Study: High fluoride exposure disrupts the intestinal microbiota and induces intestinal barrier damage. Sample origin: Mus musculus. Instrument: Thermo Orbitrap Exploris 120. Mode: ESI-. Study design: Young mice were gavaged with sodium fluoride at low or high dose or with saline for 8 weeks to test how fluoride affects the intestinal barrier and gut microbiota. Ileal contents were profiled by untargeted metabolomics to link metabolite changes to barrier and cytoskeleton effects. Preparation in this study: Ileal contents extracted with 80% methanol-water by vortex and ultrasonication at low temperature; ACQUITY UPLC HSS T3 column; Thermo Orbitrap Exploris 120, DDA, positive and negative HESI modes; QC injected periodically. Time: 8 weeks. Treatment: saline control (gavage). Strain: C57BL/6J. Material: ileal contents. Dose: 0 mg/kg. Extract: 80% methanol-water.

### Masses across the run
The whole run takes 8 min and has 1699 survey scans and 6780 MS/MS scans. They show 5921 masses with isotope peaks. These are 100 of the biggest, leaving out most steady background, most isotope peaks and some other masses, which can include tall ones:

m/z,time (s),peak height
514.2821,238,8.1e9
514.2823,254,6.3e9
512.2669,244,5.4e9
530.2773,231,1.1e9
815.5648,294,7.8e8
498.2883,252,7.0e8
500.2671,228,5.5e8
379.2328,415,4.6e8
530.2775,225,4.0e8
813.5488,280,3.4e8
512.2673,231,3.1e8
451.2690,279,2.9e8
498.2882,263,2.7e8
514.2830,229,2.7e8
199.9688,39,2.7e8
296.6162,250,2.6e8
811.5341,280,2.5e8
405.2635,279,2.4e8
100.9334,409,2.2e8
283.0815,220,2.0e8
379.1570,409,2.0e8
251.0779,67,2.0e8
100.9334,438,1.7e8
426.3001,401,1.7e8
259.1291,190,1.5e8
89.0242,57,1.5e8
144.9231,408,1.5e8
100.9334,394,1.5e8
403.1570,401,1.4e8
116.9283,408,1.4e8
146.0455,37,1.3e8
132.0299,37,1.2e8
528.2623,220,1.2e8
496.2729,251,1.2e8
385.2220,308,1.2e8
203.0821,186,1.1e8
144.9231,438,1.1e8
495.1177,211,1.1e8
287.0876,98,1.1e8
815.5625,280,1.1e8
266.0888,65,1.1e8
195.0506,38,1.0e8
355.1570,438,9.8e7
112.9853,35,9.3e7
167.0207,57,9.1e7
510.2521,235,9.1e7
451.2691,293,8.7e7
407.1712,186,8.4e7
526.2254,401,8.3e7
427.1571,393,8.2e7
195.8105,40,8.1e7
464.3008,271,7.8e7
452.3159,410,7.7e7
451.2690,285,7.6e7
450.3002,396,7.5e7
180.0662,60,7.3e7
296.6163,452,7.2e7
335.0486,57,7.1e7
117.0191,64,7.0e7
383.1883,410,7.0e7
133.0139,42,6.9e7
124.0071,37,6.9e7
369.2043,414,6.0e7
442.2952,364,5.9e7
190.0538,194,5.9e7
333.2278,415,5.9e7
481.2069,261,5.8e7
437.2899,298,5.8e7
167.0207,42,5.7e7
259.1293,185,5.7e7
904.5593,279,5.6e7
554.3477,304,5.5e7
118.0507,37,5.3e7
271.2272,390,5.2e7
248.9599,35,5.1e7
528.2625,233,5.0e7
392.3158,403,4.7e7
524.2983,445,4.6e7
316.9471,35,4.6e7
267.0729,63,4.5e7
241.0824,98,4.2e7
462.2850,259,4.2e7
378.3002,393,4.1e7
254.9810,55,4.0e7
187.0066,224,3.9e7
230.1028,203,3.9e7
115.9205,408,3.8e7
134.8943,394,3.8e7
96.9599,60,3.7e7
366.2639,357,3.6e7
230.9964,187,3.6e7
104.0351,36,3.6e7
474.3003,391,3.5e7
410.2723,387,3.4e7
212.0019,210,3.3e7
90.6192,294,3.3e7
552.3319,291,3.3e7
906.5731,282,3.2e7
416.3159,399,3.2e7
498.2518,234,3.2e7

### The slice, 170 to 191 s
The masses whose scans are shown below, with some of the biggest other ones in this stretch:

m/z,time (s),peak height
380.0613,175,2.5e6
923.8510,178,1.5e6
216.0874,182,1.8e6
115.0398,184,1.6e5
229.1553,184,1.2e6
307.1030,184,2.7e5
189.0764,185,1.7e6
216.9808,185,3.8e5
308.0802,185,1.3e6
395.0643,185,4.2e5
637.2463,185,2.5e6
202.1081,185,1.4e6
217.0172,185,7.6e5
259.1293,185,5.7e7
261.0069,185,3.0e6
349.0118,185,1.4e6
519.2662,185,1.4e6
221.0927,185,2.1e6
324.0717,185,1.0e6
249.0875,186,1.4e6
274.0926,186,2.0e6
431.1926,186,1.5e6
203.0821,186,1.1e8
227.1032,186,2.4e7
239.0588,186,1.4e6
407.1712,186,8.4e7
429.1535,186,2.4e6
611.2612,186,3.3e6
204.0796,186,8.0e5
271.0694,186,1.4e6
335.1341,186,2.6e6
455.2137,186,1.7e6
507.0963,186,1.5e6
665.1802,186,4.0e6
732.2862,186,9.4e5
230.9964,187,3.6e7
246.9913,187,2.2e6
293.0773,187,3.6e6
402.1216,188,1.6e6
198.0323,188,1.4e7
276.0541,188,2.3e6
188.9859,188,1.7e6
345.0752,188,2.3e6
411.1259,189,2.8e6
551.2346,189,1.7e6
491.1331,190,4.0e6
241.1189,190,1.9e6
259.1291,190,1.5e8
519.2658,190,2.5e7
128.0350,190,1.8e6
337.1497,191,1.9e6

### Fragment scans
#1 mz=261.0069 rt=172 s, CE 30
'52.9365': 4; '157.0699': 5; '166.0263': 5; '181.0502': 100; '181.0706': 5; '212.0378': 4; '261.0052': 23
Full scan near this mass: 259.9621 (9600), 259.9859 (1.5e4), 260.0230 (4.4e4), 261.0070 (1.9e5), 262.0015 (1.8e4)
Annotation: Ion C9H9O7S-, likely [M-H]- of C9H10O7S; structure open.
Peak formulas, by exact mass: m/z 181.0502 C9H9O4-; m/z 261.0052 C9H9O7S- (precursor)
Possible structures for C9H10O7S [M-H]- (probability): (2-acetyl-4-hydroxy-5-methoxyphenyl) hydrogen sulfate, COc1cc(OS(=O)(=O)O)c(C(C)=O)cc1O (0.20); COc1c(OS(=O)(=O)O)ccc(C(C)=O)c1O (in silico) (0.04); none of these (0.76)

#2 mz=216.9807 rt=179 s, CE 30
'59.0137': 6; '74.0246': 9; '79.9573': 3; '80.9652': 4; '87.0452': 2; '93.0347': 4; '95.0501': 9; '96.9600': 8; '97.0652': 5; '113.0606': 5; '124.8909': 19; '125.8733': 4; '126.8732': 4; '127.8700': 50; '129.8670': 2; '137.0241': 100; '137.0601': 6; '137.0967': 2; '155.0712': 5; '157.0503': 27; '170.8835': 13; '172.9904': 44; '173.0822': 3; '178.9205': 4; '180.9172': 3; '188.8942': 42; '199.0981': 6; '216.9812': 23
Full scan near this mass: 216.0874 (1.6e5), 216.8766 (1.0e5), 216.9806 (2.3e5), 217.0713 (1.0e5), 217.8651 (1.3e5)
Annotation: Ion C7H5O6S-, likely [M-H]- of C7H6O6S; structure open. The spectrum may be mixed.

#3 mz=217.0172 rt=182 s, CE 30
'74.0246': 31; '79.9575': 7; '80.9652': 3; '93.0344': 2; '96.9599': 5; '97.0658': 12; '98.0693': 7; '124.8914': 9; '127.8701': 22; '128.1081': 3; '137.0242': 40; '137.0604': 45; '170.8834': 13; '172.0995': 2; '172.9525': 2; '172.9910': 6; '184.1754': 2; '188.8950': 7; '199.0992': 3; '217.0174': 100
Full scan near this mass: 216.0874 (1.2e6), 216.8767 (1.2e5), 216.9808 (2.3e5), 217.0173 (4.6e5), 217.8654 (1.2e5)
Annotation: Ion formula probably C8H9O5S-. The spectrum may be mixed.
Peak formulas, by exact mass: m/z 80.9652 HO3S-; m/z 93.0344 C6H5O-; m/z 96.9599 HO4S-; m/z 97.0658 C6H9O-; m/z 137.0242 C7H5O3-; m/z 137.0604 C8H9O2-; m/z 172.9910 C6H5O4S-; m/z 217.0174 C8H9O5S- (precursor)

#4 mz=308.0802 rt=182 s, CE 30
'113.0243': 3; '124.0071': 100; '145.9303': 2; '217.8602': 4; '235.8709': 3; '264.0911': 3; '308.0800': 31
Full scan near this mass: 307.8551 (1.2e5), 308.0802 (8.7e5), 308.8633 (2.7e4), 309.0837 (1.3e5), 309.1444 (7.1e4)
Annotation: Ion C11H18NO7S-, likely [M-H]- of C11H19NO7S; structure open.
Peak formulas, by exact mass: m/z 124.0071 C2H6NO3S-; m/z 308.0800 C11H18NO7S- (precursor)

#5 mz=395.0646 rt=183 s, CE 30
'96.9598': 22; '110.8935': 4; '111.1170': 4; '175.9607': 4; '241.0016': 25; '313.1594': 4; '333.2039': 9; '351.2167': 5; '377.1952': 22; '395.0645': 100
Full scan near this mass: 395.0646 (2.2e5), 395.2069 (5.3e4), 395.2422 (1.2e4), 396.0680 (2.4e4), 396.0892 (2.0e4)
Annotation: Ion C14H19O11S-, likely [M-H]- of C14H20O11S; structure open. Likely class: Organooxygen compounds. This scan alone may not settle the call.
Peak formulas, by exact mass: m/z 96.9598 HO4S-; m/z 111.1170 C8H15-; m/z 241.0016 C6H9O8S-; m/z 395.0645 C14H19O11S- (precursor)

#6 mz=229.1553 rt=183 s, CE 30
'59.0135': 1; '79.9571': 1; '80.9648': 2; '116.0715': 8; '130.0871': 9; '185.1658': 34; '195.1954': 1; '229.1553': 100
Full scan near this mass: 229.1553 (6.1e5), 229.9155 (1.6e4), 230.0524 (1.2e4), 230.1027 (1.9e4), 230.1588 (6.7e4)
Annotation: Ion C11H21N2O3-, likely [M-H]- of C11H22N2O3; structure open.
Peak formulas, by exact mass: m/z 116.0715 C5H10NO2-; m/z 130.0871 C6H12NO2-; m/z 185.1658 C10H21N2O-; m/z 229.1553 C11H21N2O3- (precursor)
Possible structures for C11H22N2O3 [M-H]- (probability): Valylleucine, CC(C)CC(NC(=O)C(N)C(C)C)C(=O)O (0.24); ValylIsoleucine, CCC(C)C(NC(=O)C(N)C(C)C)C(=O)O (0.15); Leucylvaline, CC(C)CC(N)C(=O)NC(C(=O)O)C(C)C (0.03); none of these (0.58)

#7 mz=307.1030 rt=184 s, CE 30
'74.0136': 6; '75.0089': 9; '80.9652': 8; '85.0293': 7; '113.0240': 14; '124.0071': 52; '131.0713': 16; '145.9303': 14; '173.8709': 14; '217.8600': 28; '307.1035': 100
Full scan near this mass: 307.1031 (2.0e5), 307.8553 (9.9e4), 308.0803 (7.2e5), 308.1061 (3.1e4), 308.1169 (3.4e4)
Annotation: Ion formula probably C12H19O9-. This scan alone may not settle the call.

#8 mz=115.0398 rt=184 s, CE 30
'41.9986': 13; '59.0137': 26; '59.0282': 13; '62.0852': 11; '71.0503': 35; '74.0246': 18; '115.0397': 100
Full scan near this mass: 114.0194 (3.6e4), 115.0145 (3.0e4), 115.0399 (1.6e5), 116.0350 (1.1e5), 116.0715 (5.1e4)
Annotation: Composition C5H7O3-; not identified further. This scan alone may not settle the call.
Peak formulas, by exact mass: m/z 59.0137 C2H3O2-; m/z 71.0503 C4H7O-; m/z 115.0397 C5H7O3- (precursor)

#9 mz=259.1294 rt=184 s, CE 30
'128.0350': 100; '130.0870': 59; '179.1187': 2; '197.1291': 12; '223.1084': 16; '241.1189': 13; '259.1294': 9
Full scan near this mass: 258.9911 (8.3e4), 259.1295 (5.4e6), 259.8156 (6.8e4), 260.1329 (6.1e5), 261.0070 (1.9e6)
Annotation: Composition C11H19N2O5-; not identified further.
Peak formulas, by exact mass: m/z 128.0350 C5H6NO3-; m/z 130.0870 C6H12NO2-; m/z 197.1291 C10H17N2O2-; m/z 223.1084 C11H15N2O3-; m/z 241.1189 C11H17N2O4-; m/z 259.1294 C11H19N2O5- (precursor)

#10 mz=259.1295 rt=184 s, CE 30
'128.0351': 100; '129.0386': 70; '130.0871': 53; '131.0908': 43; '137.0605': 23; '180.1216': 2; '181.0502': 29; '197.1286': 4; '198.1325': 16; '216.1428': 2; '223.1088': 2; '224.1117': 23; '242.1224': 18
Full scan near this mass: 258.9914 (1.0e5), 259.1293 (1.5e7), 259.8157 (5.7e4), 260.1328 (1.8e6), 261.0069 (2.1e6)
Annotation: Ion C11H19N2O5-, likely [M-H]- of C11H20N2O5; structure open. Likely class: Carboxylic acids and derivatives.
Peak formulas, by exact mass: m/z 128.0351 C5H6NO3-; m/z 130.0871 C6H12NO2-; m/z 137.0605 C8H9O2-; m/z 181.0502 C9H9O4-; m/z 197.1286 C10H17N2O2-
Possible structures for C11H20N2O5 [M-H]- (probability): gamma-Glu-Ile, CCC(C)C(NC(=O)CCC(N)C(=O)O)C(=O)O (0.10); gamma-Glutamylleucine, CC(C)CC(NC(=O)CCC(N)C(=O)O)C(=O)O (0.07); 2-[[(4S)-4-amino-4-carboxybutanoyl]amino]hexanoic acid, CCCCC(NC(=O)CCC(N)C(=O)O)C(=O)O (0.06); none of these (0.77)

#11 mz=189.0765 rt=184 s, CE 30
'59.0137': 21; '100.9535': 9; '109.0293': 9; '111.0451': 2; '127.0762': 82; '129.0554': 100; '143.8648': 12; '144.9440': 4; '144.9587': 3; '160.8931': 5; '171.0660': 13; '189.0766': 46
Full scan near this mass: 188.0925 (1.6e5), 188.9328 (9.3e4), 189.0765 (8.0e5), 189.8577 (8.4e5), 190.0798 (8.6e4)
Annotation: Composition C8H13O5-; not identified further.
Peak formulas, by exact mass: m/z 59.0137 C2H3O2-; m/z 109.0293 C6H5O2-; m/z 127.0762 C7H11O2-; m/z 129.0554 C6H9O3-; m/z 171.0660 C8H11O4-; m/z 189.0766 C8H13O5- (precursor)

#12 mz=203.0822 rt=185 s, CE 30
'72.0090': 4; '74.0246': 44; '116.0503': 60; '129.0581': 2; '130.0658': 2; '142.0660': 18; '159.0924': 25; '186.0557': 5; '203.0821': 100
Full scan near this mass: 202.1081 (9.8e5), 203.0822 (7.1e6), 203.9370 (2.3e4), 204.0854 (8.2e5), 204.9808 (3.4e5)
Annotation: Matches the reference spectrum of Tryptophan. Formula C11H12N2O2, ion [M-H]-, structure NC(Cc1c[nH]c2ccccc12)C(=O)O.
Peak formulas, by exact mass: m/z 72.0090 C2H2NO2-; m/z 74.0246 C2H4NO2- glycinate; m/z 116.0503 C8H6N- (*c1c[nH]c2ccccc12); m/z 142.0660 C10H8N-; m/z 159.0924 C10H11N2-; m/z 186.0557 C11H8NO2-; m/z 203.0821 C11H11N2O2- (precursor)

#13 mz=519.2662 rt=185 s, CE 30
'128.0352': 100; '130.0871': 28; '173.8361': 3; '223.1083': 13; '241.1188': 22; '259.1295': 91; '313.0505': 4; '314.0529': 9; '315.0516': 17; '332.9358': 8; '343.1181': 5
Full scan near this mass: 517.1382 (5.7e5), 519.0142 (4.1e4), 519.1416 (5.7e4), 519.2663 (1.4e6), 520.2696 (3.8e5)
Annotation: Elutes with scan 10, and the two masses fit one molecule, C11H20N2O5, as [M-H]- there and [2M-H]- here. The ion is then C22H39N4O10-.
Peak formulas, by exact mass: m/z 128.0352 C5H6NO3-; m/z 130.0871 C6H12NO2-; m/z 223.1083 C11H15N2O3-; m/z 241.1188 C11H17N2O4-; m/z 259.1295 C11H19N2O5-; m/z 343.1181 C19H19O6-

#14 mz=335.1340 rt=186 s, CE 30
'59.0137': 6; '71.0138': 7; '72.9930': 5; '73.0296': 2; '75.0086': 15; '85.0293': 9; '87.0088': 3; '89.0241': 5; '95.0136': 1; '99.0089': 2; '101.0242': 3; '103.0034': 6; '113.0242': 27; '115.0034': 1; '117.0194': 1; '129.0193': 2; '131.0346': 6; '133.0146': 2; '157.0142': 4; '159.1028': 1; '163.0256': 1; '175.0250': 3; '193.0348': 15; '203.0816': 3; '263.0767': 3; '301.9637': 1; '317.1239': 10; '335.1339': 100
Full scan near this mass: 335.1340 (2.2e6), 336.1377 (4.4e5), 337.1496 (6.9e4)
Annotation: Ion C14H23O9-, likely [M-H]- of C14H24O9; structure open.
Peak formulas, by exact mass: m/z 59.0137 C2H3O2-; m/z 71.0138 C3H3O2-; m/z 72.9930 C2HO3-; m/z 73.0296 C3H5O2-; m/z 75.0086 C2H3O3-; m/z 85.0293 C4H5O2-; m/z 87.0088 C3H3O3-; m/z 89.0241 C3H5O3-; m/z 95.0136 C5H3O2-; m/z 99.0089 C4H3O3-; m/z 101.0242 C4H5O3-; m/z 103.0034 C3H3O4-; m/z 113.0242 C5H5O3-; m/z 129.0193 C5H5O4-; m/z 131.0346 C5H7O4-; m/z 133.0146 C4H5O5-; m/z 157.0142 C6H5O5-; m/z 159.1028 C8H15O3-; m/z 175.0250 C6H7O6-; m/z 193.0348 C6H9O7-; m/z 263.0767 C10H15O8-; m/z 317.1239 C14H21O8-; m/z 335.1339 C14H23O9- (precursor)

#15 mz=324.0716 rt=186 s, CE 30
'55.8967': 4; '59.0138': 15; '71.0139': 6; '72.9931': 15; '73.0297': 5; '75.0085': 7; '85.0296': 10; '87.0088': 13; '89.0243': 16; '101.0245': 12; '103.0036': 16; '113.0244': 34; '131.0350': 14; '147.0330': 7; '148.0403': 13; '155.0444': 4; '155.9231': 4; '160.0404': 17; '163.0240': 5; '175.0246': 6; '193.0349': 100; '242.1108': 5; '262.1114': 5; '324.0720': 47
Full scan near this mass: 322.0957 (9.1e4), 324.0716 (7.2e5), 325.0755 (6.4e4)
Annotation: Ion C14H14NO8-, likely [M-H]- of C14H15NO8; structure open.
Peak formulas, by exact mass: m/z 59.0138 C2H3O2-; m/z 71.0139 C3H3O2-; m/z 72.9931 C2HO3-; m/z 73.0297 C3H5O2-; m/z 75.0085 C2H3O3-; m/z 85.0296 C4H5O2-; m/z 87.0088 C3H3O3-; m/z 89.0243 C3H5O3-; m/z 101.0245 C4H5O3-; m/z 103.0036 C3H3O4-; m/z 113.0244 C5H5O3-; m/z 131.0350 C5H7O4-; m/z 148.0403 C8H6NO2-; m/z 160.0404 C9H6NO2-; m/z 163.0240 C5H7O6-; m/z 175.0246 C6H7O6-; m/z 193.0349 C6H9O7-; m/z 324.0720 C14H14NO8- (precursor)

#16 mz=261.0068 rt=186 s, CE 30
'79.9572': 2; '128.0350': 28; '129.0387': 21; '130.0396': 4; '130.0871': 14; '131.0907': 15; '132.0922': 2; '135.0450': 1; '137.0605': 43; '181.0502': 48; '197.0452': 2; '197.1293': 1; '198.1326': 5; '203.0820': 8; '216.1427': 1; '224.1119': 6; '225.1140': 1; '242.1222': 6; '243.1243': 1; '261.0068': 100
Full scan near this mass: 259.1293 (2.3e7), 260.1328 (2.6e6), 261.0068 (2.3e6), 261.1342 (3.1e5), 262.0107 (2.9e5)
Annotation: Tentatively Dihydro caffeic acid 3-O-sulfate, O=C(O)CCc1ccc(O)c(OS(=O)(=O)O)c1 or a related isomer (C9H10O7S, [M-H]-). Likely class: Phenylpropanoic acids.
Peak formulas, by exact mass: m/z 129.0387 C6H9OS-; m/z 137.0605 C8H9O2-; m/z 181.0502 C9H9O4-; m/z 261.0068 C9H9O7S- (precursor)

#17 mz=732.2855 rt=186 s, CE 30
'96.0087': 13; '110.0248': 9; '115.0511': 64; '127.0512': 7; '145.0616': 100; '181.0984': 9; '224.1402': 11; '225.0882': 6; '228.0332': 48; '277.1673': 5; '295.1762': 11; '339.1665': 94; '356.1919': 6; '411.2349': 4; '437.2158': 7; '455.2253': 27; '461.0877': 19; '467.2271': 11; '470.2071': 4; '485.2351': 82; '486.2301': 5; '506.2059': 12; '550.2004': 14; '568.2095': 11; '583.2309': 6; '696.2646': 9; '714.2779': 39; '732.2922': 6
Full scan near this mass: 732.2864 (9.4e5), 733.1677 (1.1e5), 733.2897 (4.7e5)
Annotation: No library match. No confident formula.

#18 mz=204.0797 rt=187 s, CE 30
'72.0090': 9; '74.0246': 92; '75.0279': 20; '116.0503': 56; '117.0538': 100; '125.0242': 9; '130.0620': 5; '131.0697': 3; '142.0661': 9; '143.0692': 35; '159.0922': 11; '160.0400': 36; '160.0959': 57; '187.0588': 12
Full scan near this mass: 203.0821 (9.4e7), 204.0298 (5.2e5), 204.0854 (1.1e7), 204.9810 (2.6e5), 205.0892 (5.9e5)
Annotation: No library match. No confident formula. The spectrum may be mixed.

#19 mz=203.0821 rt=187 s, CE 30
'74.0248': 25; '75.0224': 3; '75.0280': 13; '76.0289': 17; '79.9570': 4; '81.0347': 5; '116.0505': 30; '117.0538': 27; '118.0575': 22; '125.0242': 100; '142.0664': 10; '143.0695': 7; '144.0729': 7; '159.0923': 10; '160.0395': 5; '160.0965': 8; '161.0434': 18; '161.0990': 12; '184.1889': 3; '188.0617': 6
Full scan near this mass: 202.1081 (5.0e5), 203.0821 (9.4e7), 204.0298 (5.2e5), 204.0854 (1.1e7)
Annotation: Composition C11H11N2O2-; not identified further. Much of the strong signal is not assigned to this ion.

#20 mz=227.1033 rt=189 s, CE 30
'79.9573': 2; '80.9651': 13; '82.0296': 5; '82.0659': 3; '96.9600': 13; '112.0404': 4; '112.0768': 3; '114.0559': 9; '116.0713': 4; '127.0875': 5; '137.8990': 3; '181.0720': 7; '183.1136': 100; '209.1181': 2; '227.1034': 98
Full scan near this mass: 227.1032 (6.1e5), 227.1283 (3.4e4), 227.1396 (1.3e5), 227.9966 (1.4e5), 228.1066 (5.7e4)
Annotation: [M-H]- of C10H16N2O4; probably Pyroglutamylvaline, CC(C)C(NC(=O)C1CCC(=O)N1)C(=O)O or a near isomer.
Peak formulas, by exact mass: m/z 82.0296 C4H4NO-; m/z 112.0404 C5H6NO2-; m/z 114.0559 C5H8NO2-; m/z 127.0875 C6H11N2O-; m/z 183.1136 C9H15N2O2-; m/z 227.1034 C10H15N2O4- (precursor)

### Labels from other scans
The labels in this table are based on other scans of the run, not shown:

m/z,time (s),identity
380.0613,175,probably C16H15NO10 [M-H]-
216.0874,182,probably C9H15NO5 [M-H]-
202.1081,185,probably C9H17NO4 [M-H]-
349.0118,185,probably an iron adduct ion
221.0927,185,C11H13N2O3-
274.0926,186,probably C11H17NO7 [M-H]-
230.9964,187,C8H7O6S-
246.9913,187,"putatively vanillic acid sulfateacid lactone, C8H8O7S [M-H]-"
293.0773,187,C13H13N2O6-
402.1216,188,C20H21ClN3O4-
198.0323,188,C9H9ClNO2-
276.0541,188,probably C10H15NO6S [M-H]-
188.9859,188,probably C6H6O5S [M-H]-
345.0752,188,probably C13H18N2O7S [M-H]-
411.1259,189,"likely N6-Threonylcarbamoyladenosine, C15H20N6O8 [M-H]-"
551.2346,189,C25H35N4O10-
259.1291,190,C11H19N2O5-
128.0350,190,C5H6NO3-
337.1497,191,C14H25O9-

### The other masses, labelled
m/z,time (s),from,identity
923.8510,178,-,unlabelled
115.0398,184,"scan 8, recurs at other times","probably C5H7O3- (perhaps background, or a peak's tail)"
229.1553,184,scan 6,probably C11H22N2O3 [M-H]-
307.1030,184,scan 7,tentatively C12H19O9-
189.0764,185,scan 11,C8H13O5-
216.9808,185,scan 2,probably C7H6O6S [M-H]- (the spectrum may be mixed)
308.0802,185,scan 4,probably C11H19NO7S [M-H]-
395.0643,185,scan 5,probably C14H20O11S [M-H]-
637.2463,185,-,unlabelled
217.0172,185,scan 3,tentatively C8H9O5S- (the spectrum may be mixed)
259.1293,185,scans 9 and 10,probably C11H20N2O5 [M-H]-
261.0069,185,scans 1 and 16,"tentatively Dihydro caffeic acid 3-O-sulfate or an isomer, C9H10O7S [M-H]-"
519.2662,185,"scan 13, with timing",probably [2M-H]- of the molecule that gives 259.1293 (C11H20N2O5)
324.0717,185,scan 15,probably C14H15NO8 [M-H]-
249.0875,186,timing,probably [M+HCOO]- of the molecule that gives 203.0821 (putatively Tryptophan)
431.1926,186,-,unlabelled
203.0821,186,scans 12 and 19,"putatively Tryptophan, C11H12N2O2 [M-H]-"
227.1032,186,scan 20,"likely Pyroglutamylvaline or an isomer, C10H16N2O4 [M-H]-"
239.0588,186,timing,probably [M+Cl]- of the molecule that gives 203.0821 (putatively Tryptophan)
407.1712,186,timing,probably [2M-H]- of the molecule that gives 203.0821 (putatively Tryptophan)
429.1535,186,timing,probably [2M+Na-2H]- of the molecule that gives 203.0821 (putatively Tryptophan)
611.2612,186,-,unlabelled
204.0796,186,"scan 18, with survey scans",probably an isotope peak of 203.0821
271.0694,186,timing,probably [M-H+HCOONa]- of the molecule that gives 203.0821 (putatively Tryptophan)
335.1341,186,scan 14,probably C14H24O9 [M-H]-
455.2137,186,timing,probably [2M-H]- of the molecule that gives 227.1032 (likely Pyroglutamylvaline or an isomer)
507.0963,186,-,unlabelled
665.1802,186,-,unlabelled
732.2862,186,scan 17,unlabelled
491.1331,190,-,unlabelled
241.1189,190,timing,probably [M-H-H2O]- of the molecule that gives 259.1291 (C11H20N2O5)
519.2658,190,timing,probably [2M-H]- of the molecule that gives 259.1291 (C11H20N2O5)

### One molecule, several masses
- At 185 s, 2 masses probably come from one molecule, C11H20N2O5: 259.1293 [M-H]- and 519.2662 [2M-H]-.
- At 186 s, 6 masses probably come from one molecule, putatively Tryptophan (C11H12N2O2): 203.0821 [M-H]-, 249.0875 [M+HCOO]-, 239.0588 [M+Cl]-, 271.0694 [M-H+HCOONa]-, 407.1712 [2M-H]- and 429.1535 [2M+Na-2H]-.
- At 186 s, 2 masses probably come from one molecule, likely Pyroglutamylvaline or an isomer (C10H16N2O4): 227.1032 [M-H]- and 455.2137 [2M-H]-.
- At 190 s, 3 masses probably come from one molecule, C11H20N2O5: 259.1291 [M-H]-, 241.1189 [M-H-H2O]- and 519.2658 [2M-H]-.